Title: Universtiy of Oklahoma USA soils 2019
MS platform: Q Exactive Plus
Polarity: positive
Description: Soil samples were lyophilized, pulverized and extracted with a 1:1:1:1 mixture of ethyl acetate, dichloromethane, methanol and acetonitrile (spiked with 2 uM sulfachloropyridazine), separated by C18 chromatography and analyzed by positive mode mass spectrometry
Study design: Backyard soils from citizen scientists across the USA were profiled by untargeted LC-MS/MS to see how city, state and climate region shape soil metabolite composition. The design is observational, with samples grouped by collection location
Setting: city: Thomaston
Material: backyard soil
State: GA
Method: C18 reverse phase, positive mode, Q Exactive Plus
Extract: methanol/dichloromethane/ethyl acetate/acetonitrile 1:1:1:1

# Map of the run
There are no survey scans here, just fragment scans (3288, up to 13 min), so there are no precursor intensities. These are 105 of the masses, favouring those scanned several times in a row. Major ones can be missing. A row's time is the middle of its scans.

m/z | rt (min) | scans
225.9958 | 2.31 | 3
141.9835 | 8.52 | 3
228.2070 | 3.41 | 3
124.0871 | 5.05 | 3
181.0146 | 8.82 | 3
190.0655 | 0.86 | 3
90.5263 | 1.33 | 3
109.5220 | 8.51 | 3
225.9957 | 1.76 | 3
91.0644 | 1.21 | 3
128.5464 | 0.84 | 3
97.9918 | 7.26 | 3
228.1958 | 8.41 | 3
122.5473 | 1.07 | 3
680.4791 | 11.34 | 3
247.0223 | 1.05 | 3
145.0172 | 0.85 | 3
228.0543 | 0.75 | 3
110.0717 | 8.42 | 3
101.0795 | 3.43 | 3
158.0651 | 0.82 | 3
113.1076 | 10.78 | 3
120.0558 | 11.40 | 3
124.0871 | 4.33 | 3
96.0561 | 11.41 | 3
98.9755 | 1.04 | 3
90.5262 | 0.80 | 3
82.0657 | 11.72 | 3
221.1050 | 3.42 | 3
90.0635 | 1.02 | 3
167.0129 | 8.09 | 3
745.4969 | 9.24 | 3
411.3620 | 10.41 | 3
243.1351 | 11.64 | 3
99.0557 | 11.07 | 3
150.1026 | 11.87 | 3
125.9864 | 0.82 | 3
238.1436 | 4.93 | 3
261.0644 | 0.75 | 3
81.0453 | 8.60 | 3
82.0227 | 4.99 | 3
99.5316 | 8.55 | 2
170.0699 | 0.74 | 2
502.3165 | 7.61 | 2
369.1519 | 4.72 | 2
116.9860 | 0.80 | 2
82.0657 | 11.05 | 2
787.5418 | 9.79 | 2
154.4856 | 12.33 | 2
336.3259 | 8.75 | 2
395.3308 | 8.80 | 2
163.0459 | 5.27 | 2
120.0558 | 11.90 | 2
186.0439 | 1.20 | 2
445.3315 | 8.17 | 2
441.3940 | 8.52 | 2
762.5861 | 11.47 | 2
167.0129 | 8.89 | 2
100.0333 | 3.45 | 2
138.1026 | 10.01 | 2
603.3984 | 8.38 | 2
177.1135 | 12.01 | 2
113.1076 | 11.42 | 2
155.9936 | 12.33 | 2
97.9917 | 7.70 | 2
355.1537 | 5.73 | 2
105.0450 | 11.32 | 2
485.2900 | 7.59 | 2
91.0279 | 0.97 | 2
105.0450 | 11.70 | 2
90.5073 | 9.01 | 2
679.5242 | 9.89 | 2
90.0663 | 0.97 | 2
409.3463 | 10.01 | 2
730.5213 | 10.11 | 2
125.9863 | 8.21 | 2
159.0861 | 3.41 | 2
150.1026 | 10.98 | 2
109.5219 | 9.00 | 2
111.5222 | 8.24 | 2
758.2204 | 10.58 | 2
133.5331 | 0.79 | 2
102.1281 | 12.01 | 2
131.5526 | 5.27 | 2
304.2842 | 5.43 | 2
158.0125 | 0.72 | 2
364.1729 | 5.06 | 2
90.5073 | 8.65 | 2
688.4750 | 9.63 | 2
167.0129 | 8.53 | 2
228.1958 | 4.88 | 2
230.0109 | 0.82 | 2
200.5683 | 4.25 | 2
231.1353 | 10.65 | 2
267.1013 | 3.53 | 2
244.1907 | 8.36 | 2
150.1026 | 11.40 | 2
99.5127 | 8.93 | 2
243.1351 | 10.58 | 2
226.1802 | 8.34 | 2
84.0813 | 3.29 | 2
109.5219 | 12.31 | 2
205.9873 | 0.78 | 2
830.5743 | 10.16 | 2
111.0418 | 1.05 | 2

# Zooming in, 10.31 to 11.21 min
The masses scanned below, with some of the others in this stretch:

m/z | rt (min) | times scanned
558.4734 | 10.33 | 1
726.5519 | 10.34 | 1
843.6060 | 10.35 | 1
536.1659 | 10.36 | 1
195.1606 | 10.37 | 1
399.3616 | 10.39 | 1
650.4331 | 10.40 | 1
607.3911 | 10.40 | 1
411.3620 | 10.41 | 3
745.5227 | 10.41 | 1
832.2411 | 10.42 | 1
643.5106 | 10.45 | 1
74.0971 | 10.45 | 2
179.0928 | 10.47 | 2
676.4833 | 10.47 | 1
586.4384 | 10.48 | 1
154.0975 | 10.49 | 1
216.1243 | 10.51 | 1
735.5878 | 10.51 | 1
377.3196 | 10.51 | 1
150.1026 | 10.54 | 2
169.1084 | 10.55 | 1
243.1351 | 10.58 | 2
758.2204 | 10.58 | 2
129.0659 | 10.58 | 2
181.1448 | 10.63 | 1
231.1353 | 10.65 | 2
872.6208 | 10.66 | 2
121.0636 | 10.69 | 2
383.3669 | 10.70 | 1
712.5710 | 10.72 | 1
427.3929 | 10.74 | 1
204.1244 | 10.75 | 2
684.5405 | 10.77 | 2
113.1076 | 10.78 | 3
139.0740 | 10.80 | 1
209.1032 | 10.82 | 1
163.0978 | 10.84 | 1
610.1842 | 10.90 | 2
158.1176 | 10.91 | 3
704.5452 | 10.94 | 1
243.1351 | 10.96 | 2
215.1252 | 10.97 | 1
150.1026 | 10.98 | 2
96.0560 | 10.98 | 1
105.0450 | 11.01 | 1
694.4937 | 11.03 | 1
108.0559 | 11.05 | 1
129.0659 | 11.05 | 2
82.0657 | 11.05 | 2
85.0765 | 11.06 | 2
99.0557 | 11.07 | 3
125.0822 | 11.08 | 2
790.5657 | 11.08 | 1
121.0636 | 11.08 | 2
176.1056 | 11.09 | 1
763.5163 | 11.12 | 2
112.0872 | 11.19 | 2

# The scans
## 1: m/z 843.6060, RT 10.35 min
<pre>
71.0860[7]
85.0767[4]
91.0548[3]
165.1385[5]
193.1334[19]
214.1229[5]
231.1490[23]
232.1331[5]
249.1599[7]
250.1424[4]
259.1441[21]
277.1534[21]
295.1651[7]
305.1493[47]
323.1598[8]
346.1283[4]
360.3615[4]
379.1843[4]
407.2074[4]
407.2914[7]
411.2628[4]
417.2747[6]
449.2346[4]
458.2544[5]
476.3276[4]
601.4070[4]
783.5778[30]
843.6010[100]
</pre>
Small ions: 165.1385 C10H17N2+, 91.0548 C7H7+, 85.0767 C4H9N2+, 71.0860 C5H11+.

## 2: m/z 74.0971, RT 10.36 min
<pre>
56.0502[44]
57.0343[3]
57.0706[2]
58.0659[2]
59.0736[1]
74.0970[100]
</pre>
Best ion formula, uncertain: C4H12N+.

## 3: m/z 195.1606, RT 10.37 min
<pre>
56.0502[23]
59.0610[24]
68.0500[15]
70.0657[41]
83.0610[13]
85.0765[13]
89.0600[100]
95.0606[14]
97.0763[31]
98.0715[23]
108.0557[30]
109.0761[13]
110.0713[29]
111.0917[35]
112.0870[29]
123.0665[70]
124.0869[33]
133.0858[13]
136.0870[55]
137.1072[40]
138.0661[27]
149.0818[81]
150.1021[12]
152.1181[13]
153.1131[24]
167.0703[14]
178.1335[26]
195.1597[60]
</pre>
Best ion formula, uncertain: C10H19N4+.
Assigned peaks: 56.0502: C3H6N+; 59.0610: C2H7N2+; 68.0500: C4H6N+; 70.0657: C4H8N+; 83.0610: C4H7N2+; 85.0765: C4H9N2+; 95.0606: C5H7N2+; 97.0763: C5H9N2+ (C5H10N2 lost); 98.0715: C4H8N3+ (C6H11N lost); 108.0557: C5H6N3+ (C5H13N lost); 109.0761: C6H9N2+ (C4H10N2 lost); 110.0713: C5H8N3+ (C5H11N lost); 111.0917: C6H11N2+ (C4H8N2 lost); 112.0870: C5H10N3+ (C5H9N lost); 123.0665: C5H7N4+ (C5H12 lost); 124.0869: C6H10N3+ (C4H9N lost); 136.0870: C7H10N3+ (C3H9N lost); 137.1072: C8H13N2+ (C2H6N2 lost); 150.1021: C8H12N3+ (C2H7N lost); 152.1181: C8H14N3+ (C2H5N lost); 153.1131: C7H13N4+ (C3H6 lost); 178.1335: C10H16N3+ (NH3 lost); 195.1597: precursor

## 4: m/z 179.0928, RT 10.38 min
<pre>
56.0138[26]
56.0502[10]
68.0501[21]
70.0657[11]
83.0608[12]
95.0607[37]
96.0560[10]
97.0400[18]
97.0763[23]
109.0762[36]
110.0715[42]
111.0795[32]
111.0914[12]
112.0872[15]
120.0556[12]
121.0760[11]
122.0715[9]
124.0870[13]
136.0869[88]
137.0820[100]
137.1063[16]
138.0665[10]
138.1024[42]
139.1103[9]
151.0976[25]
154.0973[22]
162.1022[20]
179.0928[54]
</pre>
C8H11N4O+; most likely C8H10N4O as [M+H]+. No structure assigned.
Assigned peaks: 56.0138: C2H2NO+; 56.0502: C3H6N+; 68.0501: C4H6N+; 70.0657: C4H8N+; 83.0608: C4H7N2+ (C4H4N2O lost); 95.0607: C5H7N2+ (C3H4N2O lost); 96.0560: C4H6N3+ (C4H5NO lost); 97.0400: C4H5N2O+ (C4H6N2 lost); 97.0763: C5H9N2+ (C3H2N2O lost); 109.0762: C6H9N2+ (C2H2N2O lost); 110.0715: C5H8N3+ (C3H3NO lost); 111.0914: C6H11N2+ (C2N2O lost); 112.0872: C5H10N3+ (C3HNO lost); 120.0556: C6H6N3+ (C2H5NO lost); 121.0760: C7H9N2+ (CH2N2O lost); 122.0715: C6H8N3+ (C2H3NO lost); 124.0870: C6H10N3+ (C2HNO lost); 136.0869: C7H10N3+ (HNCO lost); 137.0820: C6H9N4+ (C2H2O lost); 138.0665: C6H8N3O+ (C2H3N lost); 151.0976: C7H11N4+ (CO lost); 179.0928: precursor

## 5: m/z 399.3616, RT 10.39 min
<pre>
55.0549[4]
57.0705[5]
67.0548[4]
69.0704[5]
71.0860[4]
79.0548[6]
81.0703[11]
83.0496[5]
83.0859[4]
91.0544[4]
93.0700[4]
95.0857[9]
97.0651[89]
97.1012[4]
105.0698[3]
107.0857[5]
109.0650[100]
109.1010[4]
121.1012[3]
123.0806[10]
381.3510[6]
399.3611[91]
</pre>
Tentatively campest-4-en-3-one, CC(C)C(C)CCC(C)C1CCC2C3CCC4=CC(=O)CCC4(C)C3CCC12C (C28H46O, [M+H]+).
Assigned peaks: 57.0705: C4H9+; 69.0704: C5H9+; 71.0860: C5H11+; 79.0548: C6H7+; 81.0703: C6H9+; 83.0496: C5H7O+; 83.0859: C6H11+; 93.0700: C7H9+; 95.0857: C7H11+; 97.0651: C6H9O+; 97.1012: C7H13+; 107.0857: C8H11+; 109.0650: C7H9O+; 109.1010: C8H13+; 123.0806: C8H11O+; 381.3510: C28H45+ (H2O lost); 399.3611: precursor
Ranked candidates for C28H46O [M+H]+: campest-4-en-3-one, CC(C)C(C)CCC(C)C1CCC2C3CCC4=CC(=O)CCC4(C)C3CCC12C: 0.69; CCC(C)CCCC(C)C1CCC2C3CCC4=CC(=O)CCC4(C)C3CCC12C: 0.03; something else: 0.28

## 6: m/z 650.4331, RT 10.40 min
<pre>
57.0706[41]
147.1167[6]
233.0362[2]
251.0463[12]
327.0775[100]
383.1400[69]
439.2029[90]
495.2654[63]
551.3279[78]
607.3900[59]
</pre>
Small ions: 147.1167 C11H15+, 57.0706 C4H9+.

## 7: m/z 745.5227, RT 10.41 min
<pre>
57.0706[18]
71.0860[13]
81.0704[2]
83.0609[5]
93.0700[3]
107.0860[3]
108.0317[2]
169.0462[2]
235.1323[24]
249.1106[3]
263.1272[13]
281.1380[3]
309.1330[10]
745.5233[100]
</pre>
Small ions: 107.0860 C8H11+, 93.0700 C7H9+, 83.0609 C4H7N2+, 81.0704 C6H9+, 71.0860 C5H11+, 57.0706 C4H9+.

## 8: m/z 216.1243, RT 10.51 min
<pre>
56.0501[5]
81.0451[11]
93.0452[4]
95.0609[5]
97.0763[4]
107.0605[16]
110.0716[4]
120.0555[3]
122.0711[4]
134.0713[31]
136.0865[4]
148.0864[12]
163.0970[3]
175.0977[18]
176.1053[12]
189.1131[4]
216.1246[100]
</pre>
Composition C11H14N5+; not identified further.
Assigned peaks: 56.0501: C3H6N+; 81.0451: C4H5N2+; 93.0452: C5H5N2+; 95.0609: C5H7N2+; 97.0763: C5H9N2+; 107.0605: C6H7N2+; 110.0716: C5H8N3+; 120.0555: C6H6N3+ (C5H8N2 lost); 122.0711: C6H8N3+ (C5H6N2 lost); 134.0713: C7H8N3+ (C4H6N2 lost); 136.0865: C7H10N3+ (C4H4N2 lost); 148.0864: C8H10N3+ (C3H4N2 lost); 175.0977: C9H11N4+ (C2H3N lost); 176.1053: C9H12N4+•; 189.1131: C10H13N4+ (HCN lost); 216.1246: precursor

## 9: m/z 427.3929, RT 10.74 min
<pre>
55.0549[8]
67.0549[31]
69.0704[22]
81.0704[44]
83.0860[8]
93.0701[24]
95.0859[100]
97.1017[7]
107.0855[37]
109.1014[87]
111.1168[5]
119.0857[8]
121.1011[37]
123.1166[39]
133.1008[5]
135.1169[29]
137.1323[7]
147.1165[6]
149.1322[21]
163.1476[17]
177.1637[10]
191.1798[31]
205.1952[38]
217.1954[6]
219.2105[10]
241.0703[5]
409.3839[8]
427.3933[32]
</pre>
Composition C30H51O+; not identified further. Another ion of the same compound would help confirm this.
Assigned peaks: 55.0549: C4H7+; 67.0549: C5H7+; 69.0704: C5H9+; 81.0704: C6H9+; 83.0860: C6H11+; 93.0701: C7H9+; 95.0859: C7H11+; 97.1017: C7H13+; 107.0855: C8H11+; 109.1014: C8H13+; 111.1168: C8H15+; 119.0857: C9H11+; 121.1011: C9H13+; 123.1166: C9H15+; 133.1008: C10H13+; 135.1169: C10H15+; 137.1323: C10H17+; 147.1165: C11H15+; 149.1322: C11H17+; 163.1476: C12H19+; 177.1637: C13H21+; 191.1798: C14H23+; 205.1952: C15H25+; 217.1954: C16H25+; 219.2105: C16H27+; 409.3839: C30H49+ (H2O lost); 427.3933: precursor

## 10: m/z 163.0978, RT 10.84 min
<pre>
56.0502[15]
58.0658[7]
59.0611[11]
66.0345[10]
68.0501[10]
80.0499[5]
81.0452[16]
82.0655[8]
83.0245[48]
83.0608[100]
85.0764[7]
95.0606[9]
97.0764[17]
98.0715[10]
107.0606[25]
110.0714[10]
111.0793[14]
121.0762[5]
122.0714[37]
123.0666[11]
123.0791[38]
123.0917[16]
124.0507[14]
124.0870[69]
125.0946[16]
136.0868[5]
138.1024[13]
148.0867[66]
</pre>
Composition C8H11N4+; not identified further.
Assigned peaks: 56.0502: C3H6N+; 58.0658: C3H8N+; 59.0611: C2H7N2+; 66.0345: C4H4N+ (C4H7N3 lost); 68.0501: C4H6N+ (C4H5N3 lost); 80.0499: C5H6N+ (C3H5N3 lost); 81.0452: C4H5N2+ (C4H6N2 lost); 82.0655: C5H8N+ (C3H3N3 lost); 83.0608: C4H7N2+ (C4H4N2 lost); 85.0764: C4H9N2+ (C4H2N2 lost); 95.0606: C5H7N2+ (C3H4N2 lost); 97.0764: C5H9N2+ (C3H2N2 lost); 98.0715: C4H8N3+ (C4H3N lost); 107.0606: C6H7N2+ (C2H4N2 lost); 110.0714: C5H8N3+ (C3H3N lost); 121.0762: C7H9N2+ (CH2N2 lost); 122.0714: C6H8N3+ (C2H3N lost); 123.0666: C5H7N4+ (C3H4 lost); 123.0791: C6H9N3+•; 123.0917: C7H11N2+ (CN2 lost); 124.0870: C6H10N3+ (C2HN lost); 136.0868: C7H10N3+ (HCN lost)
Ranked candidates for C8H14N4O2 [M+H-2H2O]+: Mebicar, CN1C(=O)N(C)C2C1N(C)C(=O)N2C: 0.12; CC(=NO)C(C)=NN=C(C)C(C)=NO: 0.06; something else: 0.82

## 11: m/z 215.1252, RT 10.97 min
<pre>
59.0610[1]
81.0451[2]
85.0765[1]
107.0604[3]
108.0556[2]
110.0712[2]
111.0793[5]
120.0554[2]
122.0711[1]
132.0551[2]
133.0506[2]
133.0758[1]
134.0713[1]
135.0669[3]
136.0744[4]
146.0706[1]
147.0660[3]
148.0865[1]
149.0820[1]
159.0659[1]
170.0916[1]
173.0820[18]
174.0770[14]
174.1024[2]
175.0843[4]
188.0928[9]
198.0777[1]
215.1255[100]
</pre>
Best ion formula, uncertain: C10H16N4Na+. Another ion of the same compound would help confirm this.

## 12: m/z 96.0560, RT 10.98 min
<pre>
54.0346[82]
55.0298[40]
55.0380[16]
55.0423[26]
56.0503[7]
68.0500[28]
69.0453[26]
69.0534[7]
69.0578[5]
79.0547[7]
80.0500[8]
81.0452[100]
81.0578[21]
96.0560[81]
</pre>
Best ion formula, uncertain: C4H6N3+.
Assigned peaks: 54.0346: C3H4N+ (CH2N2 lost); 55.0298: C2H3N2+ (C2H3N lost); 56.0503: C3H6N+ (CN2 lost); 69.0453: C3H5N2+ (HCN lost); 96.0560: precursor
Ranked candidates for C4H5N3 [M+H]+: 2-aminopyrimidine, Nc1ncccn1: 0.14; something else: 0.86

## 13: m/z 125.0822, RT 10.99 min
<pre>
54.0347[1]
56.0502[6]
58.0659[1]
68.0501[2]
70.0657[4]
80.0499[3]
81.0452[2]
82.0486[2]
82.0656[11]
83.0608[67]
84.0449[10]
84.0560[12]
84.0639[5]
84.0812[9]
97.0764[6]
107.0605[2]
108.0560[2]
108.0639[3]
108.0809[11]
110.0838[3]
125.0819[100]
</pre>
Tentative formulas, best first: C5H9N4+ 0.59. If right, neutral C5H8N4, [M+H]+. If C5H9N4+: peaks explained: 84.0560 C3H6N3+, 83.0608 C4H7N2+, 70.0657 C4H8N+, 56.0502 C3H6N+.

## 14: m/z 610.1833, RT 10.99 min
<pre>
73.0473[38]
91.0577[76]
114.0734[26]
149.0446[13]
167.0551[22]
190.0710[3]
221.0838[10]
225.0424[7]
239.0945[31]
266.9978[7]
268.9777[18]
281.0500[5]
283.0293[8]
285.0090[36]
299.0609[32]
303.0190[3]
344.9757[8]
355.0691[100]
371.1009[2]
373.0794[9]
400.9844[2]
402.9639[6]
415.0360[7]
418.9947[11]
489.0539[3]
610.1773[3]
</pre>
Likely siloxane background ion.

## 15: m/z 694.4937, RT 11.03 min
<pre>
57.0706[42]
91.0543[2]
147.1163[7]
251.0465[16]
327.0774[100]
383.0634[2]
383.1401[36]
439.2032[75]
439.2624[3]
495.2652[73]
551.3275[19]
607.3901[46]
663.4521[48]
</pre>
Losses from the precursor: CH5N to 663.4521. Small ions: 57.0706 C4H9+.

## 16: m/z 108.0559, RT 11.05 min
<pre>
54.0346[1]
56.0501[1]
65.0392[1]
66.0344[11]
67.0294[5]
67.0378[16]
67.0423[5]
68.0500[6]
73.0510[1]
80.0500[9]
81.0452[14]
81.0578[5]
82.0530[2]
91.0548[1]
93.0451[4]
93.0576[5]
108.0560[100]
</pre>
C5H6N3+; most likely C5H5N3 as [M+H]+. No structure assigned.

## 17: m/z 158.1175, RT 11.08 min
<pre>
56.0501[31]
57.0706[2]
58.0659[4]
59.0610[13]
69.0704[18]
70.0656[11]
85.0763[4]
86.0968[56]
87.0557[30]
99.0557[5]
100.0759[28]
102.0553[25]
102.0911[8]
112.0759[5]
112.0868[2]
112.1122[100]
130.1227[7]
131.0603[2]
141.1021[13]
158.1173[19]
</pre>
C8H16NO2+; most likely C8H15NO2 as [M+H]+. No structure assigned.
Assigned peaks: 56.0501: C3H6N+; 58.0659: C3H8N+; 69.0704: C5H9+ (C3H7NO2 lost); 70.0656: C4H8N+ (C4H8O2 lost); 86.0968: C5H12N+ (C3H4O2 lost); 100.0759: C5H10NO+ (C3H6O lost); 102.0553: C4H8NO2+ (C4H8 lost); 102.0911: C5H12NO+ (C3H4O lost); 112.0759: C6H10NO+ (C2H6O lost); 112.1122: C7H14N+ (CH2O2 lost); 130.1227: C7H16NO+ (CO lost); 158.1173: precursor
Ranked candidates for C8H15NO2 [M+H]+: 2-(ethenylamino)-4-methylpentanoic acid, C=CNC(CC(C)C)C(=O)O: 0.13; 2-methyl-4-(2-methylpropyl)-1,3-oxazolidin-5-one, CC(C)CC1NC(C)OC1=O: 0.04; something else: 0.83

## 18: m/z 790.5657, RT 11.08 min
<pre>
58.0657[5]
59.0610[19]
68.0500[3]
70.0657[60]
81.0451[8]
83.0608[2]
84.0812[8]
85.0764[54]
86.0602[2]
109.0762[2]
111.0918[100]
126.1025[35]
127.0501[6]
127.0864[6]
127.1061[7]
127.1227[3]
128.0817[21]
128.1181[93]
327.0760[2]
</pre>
Small ions: 128.1181 C6H14N3+, 128.0817 C5H10N3O+, 127.0501 C5H7N2O2+, 126.1025 C6H12N3+, 111.0918 C6H11N2+, 85.0764 C4H9N2+, 84.0812 C5H10N+, 81.0451 C4H5N2+, 70.0657 C4H8N+, 59.0610 C2H7N2+, 58.0657 C3H8N+. Often a marker: 70.0657 (proline immonium); isomers are possible.

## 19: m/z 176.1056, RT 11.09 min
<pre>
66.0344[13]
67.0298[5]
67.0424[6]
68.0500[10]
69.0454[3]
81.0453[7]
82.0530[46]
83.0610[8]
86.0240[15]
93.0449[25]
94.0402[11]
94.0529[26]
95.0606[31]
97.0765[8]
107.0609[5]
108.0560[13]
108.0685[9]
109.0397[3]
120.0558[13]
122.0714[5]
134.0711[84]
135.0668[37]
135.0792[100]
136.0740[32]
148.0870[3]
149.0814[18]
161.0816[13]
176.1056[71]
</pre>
Small ions: 134.0711 C7H8N3+, 97.0765 C5H9N2+, 68.0500 C4H6N+, 66.0344 C4H4N+.

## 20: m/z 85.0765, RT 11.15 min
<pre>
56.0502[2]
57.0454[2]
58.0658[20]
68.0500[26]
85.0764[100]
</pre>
C4H9N2+; most likely C4H8N2 as [M+H]+. No structure assigned.
Assigned peaks: 56.0502: C3H6N+ (CH3N lost); 57.0454: C2H5N2+ (C2H4 lost); 58.0658: C3H8N+ (HCN lost); 68.0500: C4H6N+ (NH3 lost); 85.0764: precursor
Ranked candidates for C4H8N2 [M+H]+: 4-aminobutanenitrile, N#CCCCN: 0.06; 2-methylpropane-1,3-diimine, CC(C=N)C=N: 0.04; something else: 0.90

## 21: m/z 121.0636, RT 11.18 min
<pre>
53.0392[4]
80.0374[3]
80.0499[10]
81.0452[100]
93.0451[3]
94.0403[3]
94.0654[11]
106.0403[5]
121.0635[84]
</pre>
Small ions: 81.0452 C4H5N2+, 80.0499 C5H6N+.

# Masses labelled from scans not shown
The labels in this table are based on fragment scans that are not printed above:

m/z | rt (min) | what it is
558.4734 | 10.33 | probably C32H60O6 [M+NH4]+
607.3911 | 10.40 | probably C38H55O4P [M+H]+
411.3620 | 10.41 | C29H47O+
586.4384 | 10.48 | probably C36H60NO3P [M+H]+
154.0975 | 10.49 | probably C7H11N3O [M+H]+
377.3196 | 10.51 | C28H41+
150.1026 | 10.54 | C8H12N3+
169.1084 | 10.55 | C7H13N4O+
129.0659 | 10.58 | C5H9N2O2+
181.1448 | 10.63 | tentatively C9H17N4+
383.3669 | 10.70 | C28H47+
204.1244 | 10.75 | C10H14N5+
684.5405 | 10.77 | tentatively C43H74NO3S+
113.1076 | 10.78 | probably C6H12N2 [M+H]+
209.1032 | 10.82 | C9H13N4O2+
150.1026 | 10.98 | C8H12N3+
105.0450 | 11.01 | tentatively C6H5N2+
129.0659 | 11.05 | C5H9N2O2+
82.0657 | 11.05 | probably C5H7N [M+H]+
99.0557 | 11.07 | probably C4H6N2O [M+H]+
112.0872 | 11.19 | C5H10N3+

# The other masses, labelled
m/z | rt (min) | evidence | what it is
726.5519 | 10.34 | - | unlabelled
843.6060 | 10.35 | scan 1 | unlabelled
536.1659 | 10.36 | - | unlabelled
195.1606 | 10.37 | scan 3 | tentatively C10H19N4+
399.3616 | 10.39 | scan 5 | tentatively campest-4-en-3-one, C28H46O [M+H]+
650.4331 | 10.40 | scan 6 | unlabelled
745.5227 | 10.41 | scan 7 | unlabelled
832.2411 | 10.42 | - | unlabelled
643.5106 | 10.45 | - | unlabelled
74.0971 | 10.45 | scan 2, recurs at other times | tentatively C4H12N+ (perhaps background, or a peak's tail)
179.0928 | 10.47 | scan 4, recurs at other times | probably C8H10N4O [M+H]+ (perhaps background, or a peak's tail)
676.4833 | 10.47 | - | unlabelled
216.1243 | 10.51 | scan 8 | C11H14N5+
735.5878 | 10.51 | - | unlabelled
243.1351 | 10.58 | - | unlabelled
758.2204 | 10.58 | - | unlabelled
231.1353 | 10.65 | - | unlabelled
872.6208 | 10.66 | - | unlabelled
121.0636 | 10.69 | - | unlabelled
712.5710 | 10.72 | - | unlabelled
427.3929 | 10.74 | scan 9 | probably C30H51O+
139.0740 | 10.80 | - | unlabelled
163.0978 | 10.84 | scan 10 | C8H11N4+
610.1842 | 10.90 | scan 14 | probably a siloxane background ion
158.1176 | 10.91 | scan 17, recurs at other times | probably C8H15NO2 [M+H]+ (perhaps background, or a peak's tail)
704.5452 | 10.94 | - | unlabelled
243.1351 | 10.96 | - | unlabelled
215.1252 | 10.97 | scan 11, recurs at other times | tentatively C10H16N4Na+ (perhaps background, or a peak's tail)
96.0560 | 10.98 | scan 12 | tentatively C4H6N3+
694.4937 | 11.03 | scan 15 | unlabelled
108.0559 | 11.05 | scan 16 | probably C5H5N3 [M+H]+
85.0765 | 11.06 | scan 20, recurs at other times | probably C4H8N2 [M+H]+ (perhaps background, or a peak's tail)
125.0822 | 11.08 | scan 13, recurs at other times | unlabelled (perhaps background, or a peak's tail)
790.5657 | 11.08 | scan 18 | unlabelled
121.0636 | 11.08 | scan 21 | unlabelled
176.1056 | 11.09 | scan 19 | unlabelled
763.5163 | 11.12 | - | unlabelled